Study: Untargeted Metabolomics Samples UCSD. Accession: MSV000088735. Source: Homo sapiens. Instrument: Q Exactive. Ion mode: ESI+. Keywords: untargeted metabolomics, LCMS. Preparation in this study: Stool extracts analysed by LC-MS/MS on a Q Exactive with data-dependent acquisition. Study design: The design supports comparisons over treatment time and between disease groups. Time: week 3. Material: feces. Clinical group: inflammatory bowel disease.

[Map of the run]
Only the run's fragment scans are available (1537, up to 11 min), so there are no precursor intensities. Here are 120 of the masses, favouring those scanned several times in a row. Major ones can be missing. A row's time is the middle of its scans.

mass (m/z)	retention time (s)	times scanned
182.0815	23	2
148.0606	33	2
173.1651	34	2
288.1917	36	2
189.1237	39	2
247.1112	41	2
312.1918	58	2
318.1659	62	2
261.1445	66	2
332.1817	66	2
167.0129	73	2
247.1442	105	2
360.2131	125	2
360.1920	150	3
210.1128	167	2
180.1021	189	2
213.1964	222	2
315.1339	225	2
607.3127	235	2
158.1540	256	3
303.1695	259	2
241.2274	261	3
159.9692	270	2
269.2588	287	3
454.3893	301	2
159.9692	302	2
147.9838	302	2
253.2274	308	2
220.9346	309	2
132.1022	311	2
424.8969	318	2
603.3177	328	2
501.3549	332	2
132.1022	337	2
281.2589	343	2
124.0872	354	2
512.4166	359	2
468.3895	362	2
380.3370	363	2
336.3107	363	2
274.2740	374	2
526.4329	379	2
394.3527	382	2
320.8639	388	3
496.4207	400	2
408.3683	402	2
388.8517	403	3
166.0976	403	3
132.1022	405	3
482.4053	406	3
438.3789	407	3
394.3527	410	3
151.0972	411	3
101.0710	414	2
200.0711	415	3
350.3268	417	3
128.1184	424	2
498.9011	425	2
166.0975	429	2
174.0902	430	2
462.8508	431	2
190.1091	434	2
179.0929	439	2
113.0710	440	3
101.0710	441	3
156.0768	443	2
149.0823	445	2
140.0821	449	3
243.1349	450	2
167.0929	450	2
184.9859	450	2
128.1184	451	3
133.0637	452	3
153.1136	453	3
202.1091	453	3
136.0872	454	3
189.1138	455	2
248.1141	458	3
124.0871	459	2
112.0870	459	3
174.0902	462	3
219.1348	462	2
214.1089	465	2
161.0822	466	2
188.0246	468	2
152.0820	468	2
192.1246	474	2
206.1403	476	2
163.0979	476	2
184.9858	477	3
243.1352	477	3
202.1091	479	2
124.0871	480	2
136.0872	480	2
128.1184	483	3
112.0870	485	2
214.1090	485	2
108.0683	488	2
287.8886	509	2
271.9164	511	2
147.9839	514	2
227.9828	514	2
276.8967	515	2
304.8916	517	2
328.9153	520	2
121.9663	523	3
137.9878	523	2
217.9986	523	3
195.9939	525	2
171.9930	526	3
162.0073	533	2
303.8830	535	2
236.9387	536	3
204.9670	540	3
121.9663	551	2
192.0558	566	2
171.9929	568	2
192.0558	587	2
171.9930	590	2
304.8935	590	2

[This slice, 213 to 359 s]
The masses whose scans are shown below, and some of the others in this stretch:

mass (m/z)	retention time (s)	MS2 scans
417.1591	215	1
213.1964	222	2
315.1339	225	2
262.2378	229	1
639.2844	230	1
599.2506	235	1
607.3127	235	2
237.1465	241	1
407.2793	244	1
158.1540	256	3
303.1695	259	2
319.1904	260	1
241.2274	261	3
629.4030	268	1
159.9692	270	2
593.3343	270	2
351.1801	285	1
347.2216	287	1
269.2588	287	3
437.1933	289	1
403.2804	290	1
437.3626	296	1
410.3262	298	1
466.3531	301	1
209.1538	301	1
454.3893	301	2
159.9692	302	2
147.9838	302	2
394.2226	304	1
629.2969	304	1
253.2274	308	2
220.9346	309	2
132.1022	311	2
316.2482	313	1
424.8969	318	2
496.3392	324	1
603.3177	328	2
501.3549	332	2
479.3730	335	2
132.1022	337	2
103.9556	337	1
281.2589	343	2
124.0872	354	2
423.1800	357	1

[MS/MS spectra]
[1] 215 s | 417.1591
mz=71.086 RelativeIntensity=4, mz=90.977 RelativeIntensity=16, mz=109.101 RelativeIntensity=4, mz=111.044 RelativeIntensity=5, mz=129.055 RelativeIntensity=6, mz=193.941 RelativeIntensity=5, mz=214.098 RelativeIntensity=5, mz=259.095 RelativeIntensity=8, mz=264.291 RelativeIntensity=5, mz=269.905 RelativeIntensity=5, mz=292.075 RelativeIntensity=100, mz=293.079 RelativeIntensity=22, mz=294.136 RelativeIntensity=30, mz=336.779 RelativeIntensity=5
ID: Fragments with one fitting formula: 129.055 C6H9O3+. Candidate ion formulas, none certain: C20H25N4O4S+, score 0.41. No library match.

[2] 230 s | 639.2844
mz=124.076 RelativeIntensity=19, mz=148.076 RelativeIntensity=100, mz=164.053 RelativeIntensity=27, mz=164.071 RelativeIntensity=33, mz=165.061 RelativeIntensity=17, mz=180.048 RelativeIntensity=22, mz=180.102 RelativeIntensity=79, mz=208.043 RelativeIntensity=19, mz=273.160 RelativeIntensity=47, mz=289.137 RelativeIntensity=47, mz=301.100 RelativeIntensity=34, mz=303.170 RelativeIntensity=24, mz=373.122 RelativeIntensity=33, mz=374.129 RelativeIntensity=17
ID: Ion formula probably C33H43N4O7S+. Estimated probability 0.55.
Peak assignments:
- 124.076 C7H10NO+
- 148.076 C9H10NO+
- 164.053 C9H10NS+
- 164.071 C9H10NO2+
- 165.061 C9H11NS+•
- 180.048 C9H10NOS+
- 180.102 C10H14NO2+
- 208.043 C10H10NO2S+
- 273.160 C16H21N2O2+
- 289.137 C16H21N2OS+
- 301.100 C16H17N2O2S+
- 303.170 C17H23N2O3+
- 373.122 C19H21N2O4S+

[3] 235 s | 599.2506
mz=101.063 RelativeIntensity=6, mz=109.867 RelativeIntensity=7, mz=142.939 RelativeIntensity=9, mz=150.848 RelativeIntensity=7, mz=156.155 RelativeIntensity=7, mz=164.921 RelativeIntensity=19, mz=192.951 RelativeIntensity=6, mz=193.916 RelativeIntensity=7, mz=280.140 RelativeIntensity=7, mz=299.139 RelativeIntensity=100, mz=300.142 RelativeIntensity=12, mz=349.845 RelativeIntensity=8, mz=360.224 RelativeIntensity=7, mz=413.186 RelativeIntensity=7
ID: Ion formula probably C33H35N4O7+. Estimated probability 0.65.
Peak assignments:
- 280.140 C11H22NO7+
- 299.139 C17H19N2O3+
- 413.186 C26H25N2O3+

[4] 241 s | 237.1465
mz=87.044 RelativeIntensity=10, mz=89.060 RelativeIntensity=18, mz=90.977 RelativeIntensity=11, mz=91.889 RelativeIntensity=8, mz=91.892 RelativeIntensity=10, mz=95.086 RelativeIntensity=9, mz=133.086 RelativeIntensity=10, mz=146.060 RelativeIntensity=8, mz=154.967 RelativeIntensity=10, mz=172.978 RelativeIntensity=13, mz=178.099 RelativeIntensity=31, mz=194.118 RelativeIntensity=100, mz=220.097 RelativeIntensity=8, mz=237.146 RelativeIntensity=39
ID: Fragments with one fitting formula: 133.086 C6H13O3+, 95.086 C7H11+, 89.060 C4H9O2+, 87.044 C4H7O2+. Commonly read as 89.060 (polyethylene glycol unit), though other structures fit. No confident formula. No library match.

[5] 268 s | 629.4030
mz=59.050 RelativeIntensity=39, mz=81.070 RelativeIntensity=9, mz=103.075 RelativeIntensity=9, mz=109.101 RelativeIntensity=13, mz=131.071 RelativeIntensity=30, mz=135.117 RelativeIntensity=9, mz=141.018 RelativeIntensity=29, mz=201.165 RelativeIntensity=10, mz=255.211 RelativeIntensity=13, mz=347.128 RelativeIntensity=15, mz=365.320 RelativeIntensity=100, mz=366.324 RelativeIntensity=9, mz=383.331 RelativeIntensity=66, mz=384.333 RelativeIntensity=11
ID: Fragments with one fitting formula: 141.018 C6H5O4+, 135.117 C10H15+, 131.071 C6H11O3+, 109.101 C8H13+, 103.075 C5H11O2+, 81.070 C6H9+, 59.050 C3H7O+. No confident formula. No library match.

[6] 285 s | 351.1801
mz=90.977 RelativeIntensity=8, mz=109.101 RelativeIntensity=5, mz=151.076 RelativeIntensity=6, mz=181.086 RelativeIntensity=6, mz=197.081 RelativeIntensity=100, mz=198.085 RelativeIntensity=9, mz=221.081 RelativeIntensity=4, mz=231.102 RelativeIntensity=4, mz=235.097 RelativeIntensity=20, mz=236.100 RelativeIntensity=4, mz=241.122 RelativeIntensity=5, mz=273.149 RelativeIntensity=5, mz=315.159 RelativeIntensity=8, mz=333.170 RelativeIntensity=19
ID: C19H27O6+; most likely C19H26O6 as [M+H]+. No structure assigned. Estimated probability 0.81.
Peak assignments:
- 109.101 C8H13+
- 151.076 C9H11O2+
- 181.086 C10H13O3+
- 197.081 C10H13O4+
- 221.081 C12H13O4+
- 231.102 C14H15O3+
- 235.097 C13H15O4+
- 241.122 C16H17O2+
- 273.149 C17H21O3+ (loss of C2H6O3)
- 315.159 C19H23O4+ (loss of 2 H2O)
- 333.170 C19H25O5+ (loss of H2O)

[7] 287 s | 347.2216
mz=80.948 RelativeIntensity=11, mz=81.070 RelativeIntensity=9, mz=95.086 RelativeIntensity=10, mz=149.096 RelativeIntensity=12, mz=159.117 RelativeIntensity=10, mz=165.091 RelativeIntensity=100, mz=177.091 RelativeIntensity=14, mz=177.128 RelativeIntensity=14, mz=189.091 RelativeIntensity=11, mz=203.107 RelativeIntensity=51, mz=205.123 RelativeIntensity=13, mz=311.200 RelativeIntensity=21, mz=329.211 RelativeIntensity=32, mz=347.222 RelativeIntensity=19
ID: C21H31O4+; most likely C21H30O4 as [M+H]+. No structure assigned. Estimated probability 0.95.
Peak assignments:
- 81.070 C6H9+
- 95.086 C7H11+
- 149.096 C10H13O+
- 159.117 C12H15+
- 165.091 C10H13O2+
- 177.091 C11H13O2+
- 177.128 C12H17O+
- 189.091 C12H13O2+
- 203.107 C13H15O2+
- 205.123 C13H17O2+
- 311.200 C21H27O2+ (loss of 2 H2O)
- 329.211 C21H29O3+ (loss of H2O)
- 347.222 precursor
Ranked candidates for C21H30O4 [M+H]+:
- Cc1c(C)c2c(c(C)c1O)C=CC(C)(CCCC(C)CCC(=O)O)O2 (in silico), p=0.13
- other, p=0.87

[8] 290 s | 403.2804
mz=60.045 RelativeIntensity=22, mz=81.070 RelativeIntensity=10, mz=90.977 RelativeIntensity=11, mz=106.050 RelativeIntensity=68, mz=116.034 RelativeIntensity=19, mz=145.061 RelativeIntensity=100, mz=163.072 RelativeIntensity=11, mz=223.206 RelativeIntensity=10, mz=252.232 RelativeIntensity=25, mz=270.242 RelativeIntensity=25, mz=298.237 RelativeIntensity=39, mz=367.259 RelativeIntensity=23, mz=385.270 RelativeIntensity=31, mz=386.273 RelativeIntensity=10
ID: C20H39N2O6+; most likely C20H38N2O6 as [M+H]+. No structure assigned. Estimated probability 0.96. Likely class: Carboxylic acids and derivatives.
Peak assignments:
- 60.045 C2H6NO+
- 81.070 C6H9+
- 106.050 C3H8NO3+
- 116.034 C4H6NO3+
- 145.061 C5H9N2O3+
- 163.072 C5H11N2O4+
- 223.206 C15H27O+
- 252.232 C16H30NO+
- 298.237 C17H32NO3+
- 367.259 C20H35N2O4+ (loss of 2 H2O)
- 385.270 C20H37N2O5+ (loss of H2O)
Ranked candidates for C20H38N2O6 [M+H]+:
- CC(C)CCCCCCCCCC(O)CC(=O)NCC(=O)NC(CO)C(=O)O (in silico), p=0.12
- CCCCCCCCCCCCC(O)CC(=O)NCC(=O)NC(CO)C(=O)O (in silico), p=0.06
- other, p=0.82

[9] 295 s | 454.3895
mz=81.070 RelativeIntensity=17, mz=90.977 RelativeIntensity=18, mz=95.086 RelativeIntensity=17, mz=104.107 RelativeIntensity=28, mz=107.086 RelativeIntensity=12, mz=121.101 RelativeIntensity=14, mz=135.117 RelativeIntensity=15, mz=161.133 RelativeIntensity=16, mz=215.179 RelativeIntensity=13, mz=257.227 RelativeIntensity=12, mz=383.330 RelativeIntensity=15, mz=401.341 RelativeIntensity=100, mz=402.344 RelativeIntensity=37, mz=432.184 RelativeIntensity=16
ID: Composition C27H52NO4+; not identified further. Estimated probability 1.00.
Peak assignments:
- 81.070 C6H9+
- 95.086 C7H11+
- 107.086 C8H11+
- 121.101 C9H13+
- 135.117 C10H15+
- 161.133 C12H17+
- 215.179 C16H23+
- 383.330 C27H43O+
- 401.341 C27H45O2+ (loss of 2 H2O + NH3)

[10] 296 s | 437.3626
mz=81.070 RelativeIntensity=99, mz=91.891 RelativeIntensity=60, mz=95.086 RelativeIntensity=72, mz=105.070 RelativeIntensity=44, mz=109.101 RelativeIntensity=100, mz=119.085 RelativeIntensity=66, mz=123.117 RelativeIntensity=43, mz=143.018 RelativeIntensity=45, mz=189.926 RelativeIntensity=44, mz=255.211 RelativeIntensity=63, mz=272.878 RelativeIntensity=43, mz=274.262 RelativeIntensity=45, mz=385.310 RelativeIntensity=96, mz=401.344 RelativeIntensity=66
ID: Composition C27H49O4+; not identified further. Estimated probability 0.95.
Peak assignments:
- 81.070 C6H9+
- 95.086 C7H11+
- 105.070 C8H9+
- 109.101 C8H13+
- 119.085 C9H11+
- 123.117 C9H15+
- 385.310 C26H41O2+

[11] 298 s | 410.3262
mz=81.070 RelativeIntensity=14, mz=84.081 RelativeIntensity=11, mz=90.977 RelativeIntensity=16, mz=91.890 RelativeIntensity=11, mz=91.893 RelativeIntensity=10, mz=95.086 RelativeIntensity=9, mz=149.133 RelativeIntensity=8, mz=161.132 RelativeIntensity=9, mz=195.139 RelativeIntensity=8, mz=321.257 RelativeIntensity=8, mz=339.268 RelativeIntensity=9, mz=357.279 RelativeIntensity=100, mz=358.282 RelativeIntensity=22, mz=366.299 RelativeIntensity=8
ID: [M+NH4]+ of C24H40O4: Hyodeoxycholic acid, CC(CCC(=O)O)C1CCC2C3CC(O)C4CC(O)CCC4(C)C3CCC12C, or an isomer much like it. Estimated probability 0.93.
Peak assignments:
- 81.070 C6H9+
- 95.086 C7H11+
- 149.133 C11H17+
- 161.132 C12H17+
- 321.257 C24H33+
- 339.268 C24H35O+
- 357.279 C24H37O2+ (loss of 2 H2O + NH3)
Ranked candidates for C24H40O4 [M+NH4]+:
- Hyodeoxycholic acid, CC(CCC(=O)O)C1CCC2C3CC(O)C4CC(O)CCC4(C)C3CCC12C, p=0.28
- CC(CCC(=O)O)C1CCC2C3CCC4CC(O)CCC4(C)C3C(O)CC12C, p=0.11
- ChenoDeoxyCholic acid, CC(CCC(=O)O)C1CCC2C3C(O)CC4CC(O)CCC4(C)C3CCC12C, p=0.11
- 11beta,12beta-Dihydroxy-5beta-cholan-24-oic Acid, CC(CCC(=O)O)C1CCC2C3CCC4CCCCC4(C)C3C(O)C(O)C12C, p=0.07
- 1beta,3alpha-Dihydroxy-5beta-cholan-24-oic Acid, CC(CCC(=O)O)C1CCC2C3CCC4CC(O)CC(O)C4(C)C3CCC12C, p=0.07
- other, p=0.36

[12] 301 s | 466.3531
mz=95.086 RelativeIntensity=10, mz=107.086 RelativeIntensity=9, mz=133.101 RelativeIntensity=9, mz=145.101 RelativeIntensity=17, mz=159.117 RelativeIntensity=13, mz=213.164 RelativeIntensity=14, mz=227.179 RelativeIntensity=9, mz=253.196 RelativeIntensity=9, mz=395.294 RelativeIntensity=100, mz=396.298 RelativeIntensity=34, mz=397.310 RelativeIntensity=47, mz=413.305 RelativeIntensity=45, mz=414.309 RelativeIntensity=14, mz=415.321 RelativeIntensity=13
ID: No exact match. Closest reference: trihydroxycholestanoic acid, CC(CCCC(C)C1CCC2C3C(O)CC4CC(O)CCC4(C)C3CC(O)C12C)C(=O)O ([M+NH4]+ 468.3684), shifted by -2.0157 (-H2). Ion C27H48NO5+, neutral C27H44O5. The formula is firmer than the structure.
Peak assignments:
- 95.086 C7H11+
- 107.086 C8H11+
- 133.101 C10H13+
- 145.101 C11H13+
- 159.117 C12H15+
- 213.164 C16H21+
- 227.179 C17H23+
- 253.196 C19H25+
- 395.294 C27H39O2+
- 413.305 C27H41O3+ (loss of 2 H2O + NH3)

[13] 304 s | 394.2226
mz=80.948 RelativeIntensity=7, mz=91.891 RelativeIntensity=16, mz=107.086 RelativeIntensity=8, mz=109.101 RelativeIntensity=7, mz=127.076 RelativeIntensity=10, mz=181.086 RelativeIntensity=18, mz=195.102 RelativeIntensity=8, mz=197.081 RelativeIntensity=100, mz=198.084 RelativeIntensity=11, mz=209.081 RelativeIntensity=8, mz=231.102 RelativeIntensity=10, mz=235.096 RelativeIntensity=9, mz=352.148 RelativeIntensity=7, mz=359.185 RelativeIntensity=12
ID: Ion formula probably C21H32NO6+. Estimated probability 0.79.
Peak assignments:
- 107.086 C8H11+
- 109.101 C8H13+
- 127.076 C7H11O2+
- 181.086 C10H13O3+
- 195.102 C11H15O3+
- 197.081 C10H13O4+
- 209.081 C11H13O4+
- 231.102 C14H15O3+
- 235.096 C13H15O4+
- 359.185 C21H27O5+ (loss of H2O + NH3)

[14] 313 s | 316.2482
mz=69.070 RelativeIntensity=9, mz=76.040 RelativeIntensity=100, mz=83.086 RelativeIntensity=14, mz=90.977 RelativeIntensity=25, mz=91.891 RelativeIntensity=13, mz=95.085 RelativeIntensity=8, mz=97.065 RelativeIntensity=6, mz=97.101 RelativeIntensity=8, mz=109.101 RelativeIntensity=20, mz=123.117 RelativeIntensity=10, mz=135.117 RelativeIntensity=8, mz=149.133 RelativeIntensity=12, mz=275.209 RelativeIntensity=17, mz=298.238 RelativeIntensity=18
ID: Composition C17H34NO4+; not identified further. Estimated probability 1.00.
Peak assignments:
- 69.070 C5H9+
- 76.040 C2H6NO2+
- 83.086 C6H11+
- 95.085 C7H11+
- 97.065 C6H9O+
- 97.101 C7H13+
- 109.101 C8H13+
- 123.117 C9H15+
- 135.117 C10H15+
- 149.133 C11H17+
- 298.238 C17H32NO3+ (loss of H2O)

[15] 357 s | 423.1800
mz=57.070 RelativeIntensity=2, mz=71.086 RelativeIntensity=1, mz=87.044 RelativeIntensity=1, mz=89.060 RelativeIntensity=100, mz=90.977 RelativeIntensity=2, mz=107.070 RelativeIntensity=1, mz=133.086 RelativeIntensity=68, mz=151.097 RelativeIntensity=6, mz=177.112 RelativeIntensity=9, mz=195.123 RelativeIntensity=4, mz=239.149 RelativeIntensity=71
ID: Fragments with one fitting formula: 151.097 C6H15O4+, 133.086 C6H13O3+, 89.060 C4H9O2+. Commonly read as 133.086 (polyethylene glycol unit), 89.060 (polyethylene glycol unit), though other structures fit. Candidate ion formulas, none certain: C25H27O6+, score 0.86; C17H31N2O8S+, score 0.13. If right, neutral C25H26O6, [M+H]+. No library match.

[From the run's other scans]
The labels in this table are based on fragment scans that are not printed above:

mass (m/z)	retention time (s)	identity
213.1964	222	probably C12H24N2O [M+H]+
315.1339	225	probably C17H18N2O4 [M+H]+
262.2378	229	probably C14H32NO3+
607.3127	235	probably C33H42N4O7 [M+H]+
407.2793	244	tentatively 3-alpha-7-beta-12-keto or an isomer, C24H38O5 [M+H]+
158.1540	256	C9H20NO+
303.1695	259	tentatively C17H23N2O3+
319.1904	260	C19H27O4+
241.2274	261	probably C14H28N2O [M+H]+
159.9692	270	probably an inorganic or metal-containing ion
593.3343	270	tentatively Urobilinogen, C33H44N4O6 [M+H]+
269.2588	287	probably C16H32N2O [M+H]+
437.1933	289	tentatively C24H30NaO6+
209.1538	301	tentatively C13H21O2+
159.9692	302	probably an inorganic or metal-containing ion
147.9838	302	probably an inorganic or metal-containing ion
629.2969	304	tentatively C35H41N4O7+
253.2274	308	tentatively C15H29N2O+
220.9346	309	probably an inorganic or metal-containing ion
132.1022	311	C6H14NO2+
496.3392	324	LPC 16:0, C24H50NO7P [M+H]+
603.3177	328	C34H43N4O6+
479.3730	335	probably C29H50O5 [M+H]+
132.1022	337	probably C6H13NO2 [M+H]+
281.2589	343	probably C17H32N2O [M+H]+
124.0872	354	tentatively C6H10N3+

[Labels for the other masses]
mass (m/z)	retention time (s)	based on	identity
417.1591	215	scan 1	unassigned
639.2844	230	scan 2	tentatively C33H43N4O7S+
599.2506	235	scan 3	tentatively C33H35N4O7+
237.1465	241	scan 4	unassigned
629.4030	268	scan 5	unassigned
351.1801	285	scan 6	probably C19H26O6 [M+H]+
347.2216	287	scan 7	probably C21H30O4 [M+H]+
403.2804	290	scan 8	probably C20H38N2O6 [M+H]+
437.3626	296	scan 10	C27H49O4+
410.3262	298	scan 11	Hyodeoxycholic acid or an isomer, C24H40O4 [M+NH4]+
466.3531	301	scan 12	probably C27H44O5 [M+NH4]+
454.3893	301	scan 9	C27H52NO4+
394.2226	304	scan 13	tentatively C21H32NO6+
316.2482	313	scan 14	C17H34NO4+
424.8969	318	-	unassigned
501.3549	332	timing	probably [M+Na]+ of the molecule that gives 479.3730 (C29H50O5)
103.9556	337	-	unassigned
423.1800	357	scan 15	unassigned

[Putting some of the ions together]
- At 335 s, 2 masses probably come from one molecule, C29H50O5: 479.3730 [M+H]+ and 501.3549 [M+Na]+.